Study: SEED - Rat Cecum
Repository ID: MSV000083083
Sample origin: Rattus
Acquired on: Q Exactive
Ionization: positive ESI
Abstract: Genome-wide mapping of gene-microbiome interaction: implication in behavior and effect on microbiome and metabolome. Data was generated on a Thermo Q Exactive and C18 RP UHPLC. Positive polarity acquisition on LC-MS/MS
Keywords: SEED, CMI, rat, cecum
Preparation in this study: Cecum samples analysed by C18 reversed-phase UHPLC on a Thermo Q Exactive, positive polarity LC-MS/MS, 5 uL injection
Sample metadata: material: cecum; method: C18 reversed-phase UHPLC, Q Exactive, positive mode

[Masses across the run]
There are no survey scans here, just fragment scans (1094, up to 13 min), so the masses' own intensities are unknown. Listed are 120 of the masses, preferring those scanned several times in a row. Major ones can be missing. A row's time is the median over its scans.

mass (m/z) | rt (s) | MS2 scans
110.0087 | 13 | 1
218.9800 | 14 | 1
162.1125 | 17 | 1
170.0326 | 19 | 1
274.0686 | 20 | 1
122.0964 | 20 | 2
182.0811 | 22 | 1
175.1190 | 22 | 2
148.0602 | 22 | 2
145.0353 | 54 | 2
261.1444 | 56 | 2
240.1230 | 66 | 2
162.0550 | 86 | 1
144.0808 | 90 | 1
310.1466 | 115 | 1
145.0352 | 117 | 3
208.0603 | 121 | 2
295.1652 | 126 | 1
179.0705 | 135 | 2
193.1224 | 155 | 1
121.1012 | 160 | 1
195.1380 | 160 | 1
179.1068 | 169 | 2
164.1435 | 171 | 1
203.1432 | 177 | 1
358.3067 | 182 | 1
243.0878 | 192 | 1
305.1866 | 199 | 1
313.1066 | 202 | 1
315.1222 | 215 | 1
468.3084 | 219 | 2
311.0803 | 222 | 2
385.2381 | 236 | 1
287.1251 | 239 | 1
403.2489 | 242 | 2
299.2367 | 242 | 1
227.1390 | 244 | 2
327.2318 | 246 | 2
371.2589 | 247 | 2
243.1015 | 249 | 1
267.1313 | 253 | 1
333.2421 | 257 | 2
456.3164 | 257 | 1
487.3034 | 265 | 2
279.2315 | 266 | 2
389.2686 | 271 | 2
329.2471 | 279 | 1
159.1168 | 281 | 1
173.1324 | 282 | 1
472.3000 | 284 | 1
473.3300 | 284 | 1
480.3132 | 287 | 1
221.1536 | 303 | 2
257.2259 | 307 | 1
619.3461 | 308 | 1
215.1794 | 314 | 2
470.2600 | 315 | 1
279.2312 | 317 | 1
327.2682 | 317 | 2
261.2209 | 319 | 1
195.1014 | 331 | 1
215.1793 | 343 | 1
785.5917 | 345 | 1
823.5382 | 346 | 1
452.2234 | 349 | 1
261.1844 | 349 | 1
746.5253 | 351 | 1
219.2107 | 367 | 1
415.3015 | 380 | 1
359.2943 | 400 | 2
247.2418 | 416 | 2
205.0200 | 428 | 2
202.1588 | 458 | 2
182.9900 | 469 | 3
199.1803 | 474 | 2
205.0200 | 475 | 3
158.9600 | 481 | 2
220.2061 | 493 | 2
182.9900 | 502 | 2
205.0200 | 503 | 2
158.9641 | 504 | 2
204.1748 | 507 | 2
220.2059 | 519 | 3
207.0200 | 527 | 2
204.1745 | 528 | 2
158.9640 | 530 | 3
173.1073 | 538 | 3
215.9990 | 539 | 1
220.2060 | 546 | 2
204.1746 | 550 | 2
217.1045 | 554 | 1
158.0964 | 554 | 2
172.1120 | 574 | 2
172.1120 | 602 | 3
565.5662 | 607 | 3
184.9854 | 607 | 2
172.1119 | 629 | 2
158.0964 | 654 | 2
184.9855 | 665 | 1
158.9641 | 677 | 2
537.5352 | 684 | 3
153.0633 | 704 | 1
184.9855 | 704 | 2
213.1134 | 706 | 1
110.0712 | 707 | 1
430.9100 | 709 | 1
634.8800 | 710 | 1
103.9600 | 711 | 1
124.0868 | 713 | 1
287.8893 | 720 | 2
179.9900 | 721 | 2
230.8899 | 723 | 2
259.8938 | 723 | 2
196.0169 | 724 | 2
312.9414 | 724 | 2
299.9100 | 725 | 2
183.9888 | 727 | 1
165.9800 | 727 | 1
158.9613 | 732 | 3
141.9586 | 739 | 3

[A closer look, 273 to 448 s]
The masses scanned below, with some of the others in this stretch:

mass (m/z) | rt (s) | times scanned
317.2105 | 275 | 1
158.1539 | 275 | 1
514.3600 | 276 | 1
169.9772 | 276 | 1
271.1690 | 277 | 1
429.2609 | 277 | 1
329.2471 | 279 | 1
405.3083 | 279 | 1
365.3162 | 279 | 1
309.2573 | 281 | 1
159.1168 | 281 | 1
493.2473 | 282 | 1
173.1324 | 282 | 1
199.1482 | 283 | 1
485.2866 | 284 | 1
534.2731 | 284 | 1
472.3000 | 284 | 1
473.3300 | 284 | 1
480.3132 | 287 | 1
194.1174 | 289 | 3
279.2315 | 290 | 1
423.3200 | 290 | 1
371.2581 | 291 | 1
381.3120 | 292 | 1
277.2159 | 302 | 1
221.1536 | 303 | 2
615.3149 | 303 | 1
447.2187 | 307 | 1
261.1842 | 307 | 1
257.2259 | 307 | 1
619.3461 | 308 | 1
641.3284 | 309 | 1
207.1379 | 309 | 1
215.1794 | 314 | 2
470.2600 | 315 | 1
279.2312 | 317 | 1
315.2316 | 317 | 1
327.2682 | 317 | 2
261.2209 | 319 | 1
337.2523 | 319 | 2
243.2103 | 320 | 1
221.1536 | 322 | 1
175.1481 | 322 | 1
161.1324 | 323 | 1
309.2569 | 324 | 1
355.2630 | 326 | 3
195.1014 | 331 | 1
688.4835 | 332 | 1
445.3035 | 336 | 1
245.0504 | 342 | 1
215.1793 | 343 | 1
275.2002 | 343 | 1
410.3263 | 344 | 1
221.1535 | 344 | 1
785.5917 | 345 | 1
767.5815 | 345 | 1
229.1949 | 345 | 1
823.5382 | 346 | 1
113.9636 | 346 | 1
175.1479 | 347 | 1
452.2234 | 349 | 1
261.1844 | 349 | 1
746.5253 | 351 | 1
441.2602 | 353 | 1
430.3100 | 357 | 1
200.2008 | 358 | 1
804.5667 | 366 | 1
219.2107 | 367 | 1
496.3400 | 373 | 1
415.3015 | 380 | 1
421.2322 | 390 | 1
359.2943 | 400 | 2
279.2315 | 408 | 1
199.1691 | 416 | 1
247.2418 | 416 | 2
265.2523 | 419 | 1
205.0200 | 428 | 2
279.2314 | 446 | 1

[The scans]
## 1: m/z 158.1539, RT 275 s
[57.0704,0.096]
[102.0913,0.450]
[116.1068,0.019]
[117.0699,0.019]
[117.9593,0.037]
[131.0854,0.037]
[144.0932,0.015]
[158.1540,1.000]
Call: Likely formula C9H19NO ([M+H]+, ion C9H20NO+). This scan alone may not settle the call.
Peaks:
  158.1540: precursor
  116.1068: C6H14NO+
  102.0913: C5H12NO+
  57.0704: C4H9+

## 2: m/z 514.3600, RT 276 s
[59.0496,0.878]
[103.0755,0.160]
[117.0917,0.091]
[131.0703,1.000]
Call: Likely formula C24H48O10 ([M+NH4]+, ion C24H52NO10+).
Possible structures for C24H48O10 [M+NH4]+ (probability):
  CC(O)COC(C)COC(C)COC(C)COC(C)COC(C)COC(C)COC(C)C(=O)O (in silico), p=0.16
  CC(O)COC(C)COC(C)COC(C)C(=O)OC(C)COC(C)COC(C)COC(C)CO, p=0.08
  CC(O)COC(C)COC(C)COC(C)COC(C)COC(C)COC(C)COCCC(=O)O, p=0.04
  something else, p=0.72
Peaks:
  131.0703: C6H11O3+
  117.0917: C6H13O2+
  103.0755: C5H11O2+
  59.0496: C3H7O+

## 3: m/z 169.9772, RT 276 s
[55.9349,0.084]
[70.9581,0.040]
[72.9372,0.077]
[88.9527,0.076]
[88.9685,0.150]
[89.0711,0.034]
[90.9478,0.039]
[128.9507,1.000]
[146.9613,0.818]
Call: Reads as inorganic or metal-containing ion.

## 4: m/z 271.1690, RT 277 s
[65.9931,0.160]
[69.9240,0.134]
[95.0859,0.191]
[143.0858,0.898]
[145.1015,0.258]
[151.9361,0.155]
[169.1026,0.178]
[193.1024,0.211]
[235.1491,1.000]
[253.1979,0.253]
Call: Tentative composition C18H23O2+.
Possible structures for C18H22O2 [M+H]+ (probability):
  3beta-Hydroxy-5,7,9-estratrien-17-one, CC12CCc3c(ccc4c3CCC(O)C4)C1CCC2=O, p=0.38
  CC12CCc3c(ccc4c3C(O)CCC4)C1CCC2=O, p=0.08
  C=C(C)C(=O)OC1(C2CC2)CCCCc2ccccc21, p=0.03
  something else, p=0.51
Peaks:
  235.1491: C18H19+
  145.1015: C11H13+
  143.0858: C11H11+
  95.0859: C7H11+

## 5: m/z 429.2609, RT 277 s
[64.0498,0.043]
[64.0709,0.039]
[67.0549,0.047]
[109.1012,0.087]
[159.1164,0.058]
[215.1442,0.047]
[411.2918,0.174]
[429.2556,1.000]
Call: Low-mass fragments fit 159.1164 C12H15+, 109.1012 C8H13+.

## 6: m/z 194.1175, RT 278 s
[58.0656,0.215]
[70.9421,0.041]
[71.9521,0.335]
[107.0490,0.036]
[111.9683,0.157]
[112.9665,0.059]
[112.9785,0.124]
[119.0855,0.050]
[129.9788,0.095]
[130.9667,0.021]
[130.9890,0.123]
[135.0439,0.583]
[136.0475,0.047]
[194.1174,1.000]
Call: Likely formula C11H16NO2 ([M]+, ion C11H16NO2+).

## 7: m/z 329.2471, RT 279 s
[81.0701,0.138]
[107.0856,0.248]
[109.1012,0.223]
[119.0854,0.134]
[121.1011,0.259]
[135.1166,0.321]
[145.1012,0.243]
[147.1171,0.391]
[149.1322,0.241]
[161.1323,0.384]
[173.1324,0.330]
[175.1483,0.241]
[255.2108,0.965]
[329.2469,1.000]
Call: Composition C22H33O2+; not identified further.
Peaks:
  329.2469: precursor
  255.2108: C19H27+
  175.1483: C13H19+
  173.1324: C13H17+
  161.1323: C12H17+
  149.1322: C11H17+
  147.1171: C11H15+
  145.1012: C11H13+
  135.1166: C10H15+
  121.1011: C9H13+
  119.0854: C9H11+
  109.1012: C8H13+
  107.0856: C8H11+
  81.0701: C6H9+

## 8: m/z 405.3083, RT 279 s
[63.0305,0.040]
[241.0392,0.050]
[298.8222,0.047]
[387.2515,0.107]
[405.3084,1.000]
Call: Composition C22H42N2NaO3+; not identified further. This ion alone may not settle the call.

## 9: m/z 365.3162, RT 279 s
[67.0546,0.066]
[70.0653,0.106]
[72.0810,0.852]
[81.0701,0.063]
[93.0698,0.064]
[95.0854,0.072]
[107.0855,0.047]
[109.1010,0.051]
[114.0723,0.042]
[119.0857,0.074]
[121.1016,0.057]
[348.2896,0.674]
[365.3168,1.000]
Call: A weak lead: FA 18:3;O amide of putrescine, C22H40N2O2, [M+H]+.
Peaks:
  365.3168: precursor
  348.2896: C22H38NO2+
  121.1016: C9H13+
  119.0857: C9H11+
  109.1010: C8H13+
  107.0855: C8H11+
  95.0854: C7H11+
  93.0698: C7H9+
  81.0701: C6H9+
  72.0810: C4H10N+
  70.0653: C4H8N+
  67.0546: C5H7+

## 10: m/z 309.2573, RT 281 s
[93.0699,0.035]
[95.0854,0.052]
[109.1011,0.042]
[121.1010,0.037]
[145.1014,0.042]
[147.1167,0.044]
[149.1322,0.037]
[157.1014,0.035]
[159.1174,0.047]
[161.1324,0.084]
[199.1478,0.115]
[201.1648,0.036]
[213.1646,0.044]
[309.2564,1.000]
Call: Formula candidates: C23H33+ 0.81. If C23H33+: peaks explained: 213.1646 C16H21+, 199.1478 C15H19+, 161.1324 C12H17+, 159.1174 C12H15+, 157.1014 C12H13+, 149.1322 C11H17+, 147.1167 C11H15+, 145.1014 C11H13+, 121.1010 C9H13+, 109.1011 C8H13+, 95.0854 C7H11+, 93.0699 C7H9+.

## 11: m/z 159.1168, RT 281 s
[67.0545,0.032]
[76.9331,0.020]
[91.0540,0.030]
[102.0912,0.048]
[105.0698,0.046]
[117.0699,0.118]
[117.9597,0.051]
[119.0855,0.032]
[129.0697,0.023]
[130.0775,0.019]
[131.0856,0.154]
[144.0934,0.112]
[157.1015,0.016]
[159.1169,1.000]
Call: Composition C12H15+; not identified further.
Peaks:
  159.1169: precursor
  144.0934: C11H12+•
  131.0856: C10H11+
  130.0775: C10H10+•
  129.0697: C10H9+
  119.0855: C9H11+
  117.0699: C9H9+
  105.0698: C8H9+
  91.0540: C7H7+
  67.0545: C5H7+

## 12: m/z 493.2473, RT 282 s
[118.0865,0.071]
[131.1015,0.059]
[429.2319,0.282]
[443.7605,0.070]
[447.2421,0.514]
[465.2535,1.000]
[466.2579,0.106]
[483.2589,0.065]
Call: Neutral losses: CO to 465.2535, CH2O2 to 447.2421, CH2O2 + H2O to 429.2319. Formula candidates: C32H33N2O3+ 0.55. If right, neutral C32H32N2O3, [M+H]+. If C32H33N2O3+: assigned ions: 465.2535 C31H33N2O2+, 447.2421 C31H31N2O+, 429.2319 C31H29N2+, 118.0865 C5H12NO2+.

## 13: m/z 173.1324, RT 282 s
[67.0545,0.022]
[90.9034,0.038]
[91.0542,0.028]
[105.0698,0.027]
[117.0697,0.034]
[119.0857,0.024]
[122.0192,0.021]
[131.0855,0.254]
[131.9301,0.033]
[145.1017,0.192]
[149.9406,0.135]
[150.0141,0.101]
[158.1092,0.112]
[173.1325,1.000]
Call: Composition C13H17+; not identified further.
Possible structures for C13H18O [M+H-H2O]+ (probability):
  4,6,7-trimethyl-1,2,3,4-tetrahydronaphthalen-1-ol, Cc1cc2c(cc1C)C(O)CCC2C, p=0.10
  2,2,4,7-tetramethyl-1,3-dihydroinden-1-ol, Cc1ccc(C)c2c1CC(C)(C)C2O, p=0.04
  something else, p=0.86
Peaks:
  173.1325: precursor
  158.1092: C12H14+•
  145.1017: C11H13+
  131.0855: C10H11+
  119.0857: C9H11+
  117.0697: C9H9+
  105.0698: C8H9+
  91.0542: C7H7+
  67.0545: C5H7+

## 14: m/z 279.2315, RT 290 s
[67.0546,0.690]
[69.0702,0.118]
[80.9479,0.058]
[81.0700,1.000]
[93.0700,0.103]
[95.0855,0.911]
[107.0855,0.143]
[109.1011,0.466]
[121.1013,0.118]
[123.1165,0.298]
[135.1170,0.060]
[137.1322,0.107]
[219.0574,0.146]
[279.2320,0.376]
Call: Composition C18H31O2+; not identified further. Class: Fatty Acyls.
Peaks:
  279.2320: precursor
  137.1322: C10H17+
  135.1170: C10H15+
  123.1165: C9H15+
  121.1013: C9H13+
  109.1011: C8H13+
  107.0855: C8H11+
  95.0855: C7H11+
  93.0700: C7H9+
  81.0700: C6H9+
  69.0702: C5H9+
  67.0546: C5H7+

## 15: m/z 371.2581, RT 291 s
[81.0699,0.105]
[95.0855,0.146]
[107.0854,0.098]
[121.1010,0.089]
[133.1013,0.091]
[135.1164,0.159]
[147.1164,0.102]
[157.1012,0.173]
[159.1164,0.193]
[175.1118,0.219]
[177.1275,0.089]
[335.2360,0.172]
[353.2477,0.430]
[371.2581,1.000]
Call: Composition C24H35O3+; not identified further. Class: Steroids and steroid derivatives.
Peaks:
  371.2581: precursor
  353.2477: C24H33O2+
  335.2360: C24H31O+
  177.1275: C12H17O+
  175.1118: C12H15O+
  159.1164: C12H15+
  157.1012: C12H13+
  147.1164: C11H15+
  135.1164: C10H15+
  133.1013: C10H13+
  121.1010: C9H13+
  107.0854: C8H11+
  95.0855: C7H11+
  81.0699: C6H9+

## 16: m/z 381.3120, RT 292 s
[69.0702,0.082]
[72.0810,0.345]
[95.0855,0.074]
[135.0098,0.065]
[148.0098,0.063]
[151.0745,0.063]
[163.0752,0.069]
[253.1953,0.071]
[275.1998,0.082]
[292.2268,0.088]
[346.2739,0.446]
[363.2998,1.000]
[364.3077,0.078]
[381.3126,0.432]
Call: Likely formula C22H40N2O3 ([M+H]+, ion C22H41N2O3+).
Peaks:
  381.3126: precursor
  363.2998: C22H39N2O2+
  346.2739: C22H36NO2+
  292.2268: C18H30NO2+
  253.1953: C19H25+
  163.0752: C10H11O2+
  151.0745: C9H11O2+
  95.0855: C7H11+
  72.0810: C4H10N+
  69.0702: C5H9+

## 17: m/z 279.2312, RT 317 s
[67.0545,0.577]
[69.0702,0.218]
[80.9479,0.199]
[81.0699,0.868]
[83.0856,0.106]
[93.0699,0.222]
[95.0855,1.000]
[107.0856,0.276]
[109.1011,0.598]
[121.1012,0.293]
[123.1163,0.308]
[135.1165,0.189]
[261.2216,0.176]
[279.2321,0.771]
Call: Composition C18H31O2+; not identified further.
Peaks:
  279.2321: precursor
  261.2216: C18H29O+
  135.1165: C10H15+
  123.1163: C9H15+
  121.1012: C9H13+
  109.1011: C8H13+
  107.0856: C8H11+
  95.0855: C7H11+
  93.0699: C7H9+
  83.0856: C6H11+
  81.0699: C6H9+
  69.0702: C5H9+
  67.0545: C5H7+

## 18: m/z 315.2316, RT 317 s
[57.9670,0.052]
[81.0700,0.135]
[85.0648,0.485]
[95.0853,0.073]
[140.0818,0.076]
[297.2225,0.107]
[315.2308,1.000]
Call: Composition C21H31O2+; not identified further.
Possible structures for C21H30O2 [M+H]+ (probability):
  Progesterone, CC(=O)C1CCC2C3CC=C4CC(=O)CCC4(C)C3CCC12C, p=0.16
  CC(=O)C1CCC2C3CCC4=CC(=O)CC(C)C4C3CCC12C, p=0.09
  CC(=O)C1CCC2C3CCC4=CC(=O)C(C)CC4C3CCC12C, p=0.09
  something else, p=0.66
Peaks:
  315.2308: precursor
  95.0853: C7H11+
  85.0648: C5H9O+
  81.0700: C6H9+

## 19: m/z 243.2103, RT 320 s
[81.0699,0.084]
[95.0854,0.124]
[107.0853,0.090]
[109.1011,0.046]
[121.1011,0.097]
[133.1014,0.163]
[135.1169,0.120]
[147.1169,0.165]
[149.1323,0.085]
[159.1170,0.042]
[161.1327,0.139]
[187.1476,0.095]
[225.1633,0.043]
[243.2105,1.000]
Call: Composition C18H27+; not identified further.
Peaks:
  243.2105: precursor
  187.1476: C14H19+
  161.1327: C12H17+
  159.1170: C12H15+
  149.1323: C11H17+
  147.1169: C11H15+
  135.1169: C10H15+
  133.1014: C10H13+
  121.1011: C9H13+
  109.1011: C8H13+
  107.0853: C8H11+
  95.0854: C7H11+
  81.0699: C6H9+

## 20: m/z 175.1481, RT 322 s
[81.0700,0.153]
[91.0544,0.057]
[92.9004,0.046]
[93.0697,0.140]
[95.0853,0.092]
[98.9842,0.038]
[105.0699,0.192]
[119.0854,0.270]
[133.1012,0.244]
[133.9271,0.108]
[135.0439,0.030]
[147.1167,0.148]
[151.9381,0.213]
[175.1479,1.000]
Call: Composition C13H19+; not identified further.
Peaks:
  175.1479: precursor
  147.1167: C11H15+
  133.1012: C10H13+
  119.0854: C9H11+
  105.0699: C8H9+
  95.0853: C7H11+
  93.0697: C7H9+
  91.0544: C7H7+
  81.0700: C6H9+

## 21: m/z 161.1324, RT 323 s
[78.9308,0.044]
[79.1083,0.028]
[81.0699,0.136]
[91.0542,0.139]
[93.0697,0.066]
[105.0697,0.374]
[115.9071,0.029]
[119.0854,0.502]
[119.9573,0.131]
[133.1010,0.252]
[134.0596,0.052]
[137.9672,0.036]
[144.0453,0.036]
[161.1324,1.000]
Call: Composition C12H17+; not identified further.
Possible structures for C12H18O [M+H-H2O]+ (probability):
  CC1(C)C2CC=C(C3(O)CC3)C1C2, p=0.06
  2-ethenyl-6-ethylidenebicyclo[2.2.2]octan-2-ol, C=CC1(O)CC2CCC1C(=CC)C2, p=0.06
  something else, p=0.88
Peaks:
  161.1324: precursor
  133.1010: C10H13+
  119.0854: C9H11+
  105.0697: C8H9+
  93.0697: C7H9+
  91.0542: C7H7+
  81.0699: C6H9+

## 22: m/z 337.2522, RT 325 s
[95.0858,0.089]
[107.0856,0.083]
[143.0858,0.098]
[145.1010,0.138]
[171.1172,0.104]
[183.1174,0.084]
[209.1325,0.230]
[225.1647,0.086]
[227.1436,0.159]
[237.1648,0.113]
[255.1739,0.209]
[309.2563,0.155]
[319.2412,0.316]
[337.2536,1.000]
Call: Composition C24H33O+; not identified further.
Peaks:
  337.2536: precursor
  319.2412: C24H31+
  255.1739: C18H23O+
  227.1436: C16H19O+
  225.1647: C17H21+
  209.1325: C16H17+
  183.1174: C14H15+
  171.1172: C13H15+
  145.1010: C11H13+
  143.0858: C11H11+
  107.0856: C8H11+
  95.0858: C7H11+

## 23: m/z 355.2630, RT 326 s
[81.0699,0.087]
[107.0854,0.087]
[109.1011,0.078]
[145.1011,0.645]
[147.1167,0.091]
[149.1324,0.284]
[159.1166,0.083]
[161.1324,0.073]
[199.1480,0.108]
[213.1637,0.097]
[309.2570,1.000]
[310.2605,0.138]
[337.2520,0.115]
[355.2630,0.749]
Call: Composition C24H35O2+; not identified further.
Peaks:
  355.2630: precursor
  337.2520: C24H33O+
  309.2570: C23H33+
  213.1637: C16H21+
  199.1480: C15H19+
  161.1324: C12H17+
  159.1166: C12H15+
  149.1324: C11H17+
  147.1167: C11H15+
  145.1011: C11H13+
  109.1011: C8H13+
  107.0854: C8H11+
  81.0699: C6H9+

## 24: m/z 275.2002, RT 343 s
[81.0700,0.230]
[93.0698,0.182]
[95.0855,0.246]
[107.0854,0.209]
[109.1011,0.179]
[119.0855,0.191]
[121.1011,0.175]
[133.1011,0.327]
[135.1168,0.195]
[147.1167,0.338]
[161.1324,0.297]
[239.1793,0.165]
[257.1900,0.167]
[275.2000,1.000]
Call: Composition C18H27O2+; not identified further.
Peaks:
  275.2000: precursor
  257.1900: C18H25O+
  239.1793: C18H23+
  161.1324: C12H17+
  147.1167: C11H15+
  135.1168: C10H15+
  133.1011: C10H13+
  121.1011: C9H13+
  119.0855: C9H11+
  109.1011: C8H13+
  107.0854: C8H11+
  95.0855: C7H11+
  93.0698: C7H9+
  81.0700: C6H9+

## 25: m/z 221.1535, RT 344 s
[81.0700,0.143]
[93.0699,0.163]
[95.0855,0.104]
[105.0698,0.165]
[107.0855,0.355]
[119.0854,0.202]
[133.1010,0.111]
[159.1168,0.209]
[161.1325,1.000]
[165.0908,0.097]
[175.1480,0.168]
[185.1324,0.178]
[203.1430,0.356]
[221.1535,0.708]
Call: Composition C14H21O2+; not identified further.
Peaks:
  221.1535: precursor
  203.1430: C14H19O+
  185.1324: C14H17+
  175.1480: C13H19+
  165.0908: C10H13O2+
  161.1325: C12H17+
  159.1168: C12H15+
  133.1010: C10H13+
  119.0854: C9H11+
  107.0855: C8H11+
  105.0698: C8H9+
  95.0855: C7H11+
  93.0699: C7H9+
  81.0700: C6H9+

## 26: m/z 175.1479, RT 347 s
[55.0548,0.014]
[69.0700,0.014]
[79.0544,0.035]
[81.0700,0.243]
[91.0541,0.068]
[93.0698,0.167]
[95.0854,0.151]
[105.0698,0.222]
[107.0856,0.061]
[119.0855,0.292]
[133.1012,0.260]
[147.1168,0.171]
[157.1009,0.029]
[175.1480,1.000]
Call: Composition C13H19+; not identified further.
Peaks:
  175.1480: precursor
  147.1168: C11H15+
  133.1012: C10H13+
  119.0855: C9H11+
  107.0856: C8H11+
  105.0698: C8H9+
  95.0854: C7H11+
  93.0698: C7H9+
  91.0541: C7H7+
  81.0700: C6H9+
  79.0544: C6H7+
  69.0700: C5H9+
  55.0548: C4H7+

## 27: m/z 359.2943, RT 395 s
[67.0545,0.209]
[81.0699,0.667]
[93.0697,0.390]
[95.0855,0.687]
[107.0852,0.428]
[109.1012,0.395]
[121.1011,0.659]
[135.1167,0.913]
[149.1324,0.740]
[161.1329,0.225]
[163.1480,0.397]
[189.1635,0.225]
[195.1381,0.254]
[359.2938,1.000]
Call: Level 2: Lithocholic acid | C24H40O3 | [M+H-H2O]+ | CC(CCC(=O)O)C1CCC2C3CCC4CC(O)CCC4(C)C3CCC12C.
Peaks:
  359.2938: precursor
  195.1381: C12H19O2+
  189.1635: C14H21+
  163.1480: C12H19+
  161.1329: C12H17+
  149.1324: C11H17+
  135.1167: C10H15+
  121.1011: C9H13+
  109.1012: C8H13+
  107.0852: C8H11+
  95.0855: C7H11+
  93.0697: C7H9+
  81.0699: C6H9+
  67.0545: C5H7+

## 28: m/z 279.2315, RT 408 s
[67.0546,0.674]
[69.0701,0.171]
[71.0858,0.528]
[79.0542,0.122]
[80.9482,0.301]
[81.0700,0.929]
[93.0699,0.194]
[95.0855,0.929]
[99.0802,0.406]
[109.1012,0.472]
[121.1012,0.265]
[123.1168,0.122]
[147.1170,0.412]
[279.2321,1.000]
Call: Composition C18H31O2+; not identified further.
Peaks:
  279.2321: precursor
  147.1170: C11H15+
  123.1168: C9H15+
  121.1012: C9H13+
  109.1012: C8H13+
  99.0802: C6H11O+
  95.0855: C7H11+
  93.0699: C7H9+
  81.0700: C6H9+
  79.0542: C6H7+
  71.0858: C5H11+
  69.0701: C5H9+
  67.0546: C5H7+

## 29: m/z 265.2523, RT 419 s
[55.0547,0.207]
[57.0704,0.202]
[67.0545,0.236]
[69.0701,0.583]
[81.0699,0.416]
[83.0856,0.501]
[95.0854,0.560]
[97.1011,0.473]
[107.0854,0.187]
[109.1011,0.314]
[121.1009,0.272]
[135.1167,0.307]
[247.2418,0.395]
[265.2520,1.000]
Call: Lipid FA 18:1 (C18H34O2, [M+H-H2O]+), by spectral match.
Peaks:
  265.2520: precursor
  247.2418: C18H31+
  135.1167: C10H15+
  121.1009: C9H13+
  109.1011: C8H13+
  107.0854: C8H11+
  97.1011: C7H13+
  95.0854: C7H11+
  83.0856: C6H11+
  81.0699: C6H9+
  69.0701: C5H9+
  67.0545: C5H7+
  57.0704: C4H9+
  55.0547: C4H7+

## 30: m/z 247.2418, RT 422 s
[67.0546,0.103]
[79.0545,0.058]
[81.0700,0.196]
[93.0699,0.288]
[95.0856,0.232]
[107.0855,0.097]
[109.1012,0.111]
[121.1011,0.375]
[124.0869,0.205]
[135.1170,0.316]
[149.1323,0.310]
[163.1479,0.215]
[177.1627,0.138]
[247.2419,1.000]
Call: Elutes with scan 29, and together they fit one molecule, C18H34O2, as [M+H-H2O]+ there and [M+H-2H2O]+ here. The ion is then C18H31+.
Peaks:
  247.2419: precursor
  163.1479: C12H19+
  149.1323: C11H17+
  135.1170: C10H15+
  121.1011: C9H13+
  109.1012: C8H13+
  107.0855: C8H11+
  95.0856: C7H11+
  93.0699: C7H9+
  81.0700: C6H9+
  79.0545: C6H7+
  67.0546: C5H7+

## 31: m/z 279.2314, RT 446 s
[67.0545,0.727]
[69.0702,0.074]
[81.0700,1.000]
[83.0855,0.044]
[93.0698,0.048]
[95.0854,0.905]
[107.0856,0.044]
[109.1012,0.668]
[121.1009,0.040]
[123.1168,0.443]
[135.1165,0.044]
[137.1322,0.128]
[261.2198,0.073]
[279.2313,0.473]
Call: Composition C18H31O2+; not identified further.
Peaks:
  279.2313: precursor
  137.1322: C10H17+
  135.1165: C10H15+
  123.1168: C9H15+
  121.1009: C9H13+
  109.1012: C8H13+
  107.0856: C8H11+
  95.0854: C7H11+
  93.0698: C7H9+
  83.0855: C6H11+
  81.0700: C6H9+
  69.0702: C5H9+
  67.0545: C5H7+

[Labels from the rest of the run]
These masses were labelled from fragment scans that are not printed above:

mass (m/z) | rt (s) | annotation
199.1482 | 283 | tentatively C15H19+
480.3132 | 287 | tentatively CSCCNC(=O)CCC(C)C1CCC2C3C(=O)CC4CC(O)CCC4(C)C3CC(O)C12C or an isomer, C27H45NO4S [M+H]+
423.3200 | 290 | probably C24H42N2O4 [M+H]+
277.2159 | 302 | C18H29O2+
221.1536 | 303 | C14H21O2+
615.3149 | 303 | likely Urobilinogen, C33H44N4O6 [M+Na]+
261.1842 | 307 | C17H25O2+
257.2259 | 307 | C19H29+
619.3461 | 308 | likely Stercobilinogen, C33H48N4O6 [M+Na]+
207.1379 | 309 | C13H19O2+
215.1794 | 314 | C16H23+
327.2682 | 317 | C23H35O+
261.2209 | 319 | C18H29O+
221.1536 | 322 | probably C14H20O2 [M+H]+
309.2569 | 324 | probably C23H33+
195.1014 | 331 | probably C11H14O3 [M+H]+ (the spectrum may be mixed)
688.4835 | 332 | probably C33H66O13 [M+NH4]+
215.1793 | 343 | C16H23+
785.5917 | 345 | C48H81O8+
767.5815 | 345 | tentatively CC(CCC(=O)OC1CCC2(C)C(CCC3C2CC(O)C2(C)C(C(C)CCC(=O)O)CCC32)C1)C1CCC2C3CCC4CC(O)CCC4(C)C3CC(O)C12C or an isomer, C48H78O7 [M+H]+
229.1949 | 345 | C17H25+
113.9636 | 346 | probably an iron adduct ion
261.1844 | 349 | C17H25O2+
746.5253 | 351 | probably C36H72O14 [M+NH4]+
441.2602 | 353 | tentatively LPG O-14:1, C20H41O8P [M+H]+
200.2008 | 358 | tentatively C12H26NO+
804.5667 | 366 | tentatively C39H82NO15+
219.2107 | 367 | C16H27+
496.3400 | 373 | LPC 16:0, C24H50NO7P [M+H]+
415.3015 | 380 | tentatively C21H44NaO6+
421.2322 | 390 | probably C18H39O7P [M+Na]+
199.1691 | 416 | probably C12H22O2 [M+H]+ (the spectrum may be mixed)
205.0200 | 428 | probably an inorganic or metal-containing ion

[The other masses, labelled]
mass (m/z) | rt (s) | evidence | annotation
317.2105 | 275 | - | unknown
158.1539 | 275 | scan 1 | probably C9H19NO [M+H]+
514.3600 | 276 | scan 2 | probably C24H48O10 [M+NH4]+
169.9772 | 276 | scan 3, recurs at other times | probably an inorganic or metal-containing ion (perhaps background, or a peak's tail)
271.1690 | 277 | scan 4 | tentatively C18H23O2+
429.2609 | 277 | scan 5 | unknown
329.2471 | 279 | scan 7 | C22H33O2+
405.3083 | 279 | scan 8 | probably C22H42N2NaO3+
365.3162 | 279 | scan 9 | tentatively FA 18:3;O amide of putrescine, C22H40N2O2 [M+H]+
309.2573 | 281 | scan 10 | unknown
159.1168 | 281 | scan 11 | C12H15+
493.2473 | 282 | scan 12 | unknown
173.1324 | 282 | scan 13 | C13H17+
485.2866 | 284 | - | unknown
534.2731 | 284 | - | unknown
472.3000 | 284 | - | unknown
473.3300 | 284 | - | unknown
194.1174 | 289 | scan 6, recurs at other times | probably C11H16NO2 [M]+ (perhaps background, or a peak's tail)
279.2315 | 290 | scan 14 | C18H31O2+
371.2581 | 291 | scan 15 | C24H35O3+
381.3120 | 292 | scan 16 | probably C22H40N2O3 [M+H]+
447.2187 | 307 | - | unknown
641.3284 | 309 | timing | probably [M+2Na-H]+ of the molecule that gives 619.3461 (likely Stercobilinogen)
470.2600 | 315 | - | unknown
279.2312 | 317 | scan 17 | C18H31O2+
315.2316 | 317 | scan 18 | C21H31O2+
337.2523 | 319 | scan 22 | C24H33O+
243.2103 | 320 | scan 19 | C18H27+
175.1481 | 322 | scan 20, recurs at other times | C13H19+ (perhaps background, or a peak's tail)
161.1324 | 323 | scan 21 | C12H17+
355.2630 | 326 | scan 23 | C24H35O2+
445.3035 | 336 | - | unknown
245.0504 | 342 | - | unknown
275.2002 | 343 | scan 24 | C18H27O2+
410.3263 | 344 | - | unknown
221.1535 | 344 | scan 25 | C14H21O2+
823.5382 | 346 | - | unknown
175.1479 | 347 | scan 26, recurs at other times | C13H19+ (perhaps background, or a peak's tail)
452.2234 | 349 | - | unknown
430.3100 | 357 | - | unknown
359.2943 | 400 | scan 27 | putatively Lithocholic acid, C24H40O3 [M+H-H2O]+
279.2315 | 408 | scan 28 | C18H31O2+
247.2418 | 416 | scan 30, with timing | probably [M+H-2H2O]+ of the molecule that gives 265.2523 (putatively FA 18:1)
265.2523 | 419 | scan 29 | putatively FA 18:1, C18H34O2 [M+H-H2O]+
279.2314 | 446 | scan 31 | C18H31O2+

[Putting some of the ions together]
- At 308 s, 2 masses probably come from one molecule, likely Stercobilinogen (C33H48N4O6): 619.3461 [M+Na]+ and 641.3284 [M+2Na-H]+.
- At 419 s, 2 masses probably come from one molecule, putatively FA 18:1 (C18H34O2): 265.2523 [M+H-H2O]+ and 247.2418 [M+H-2H2O]+.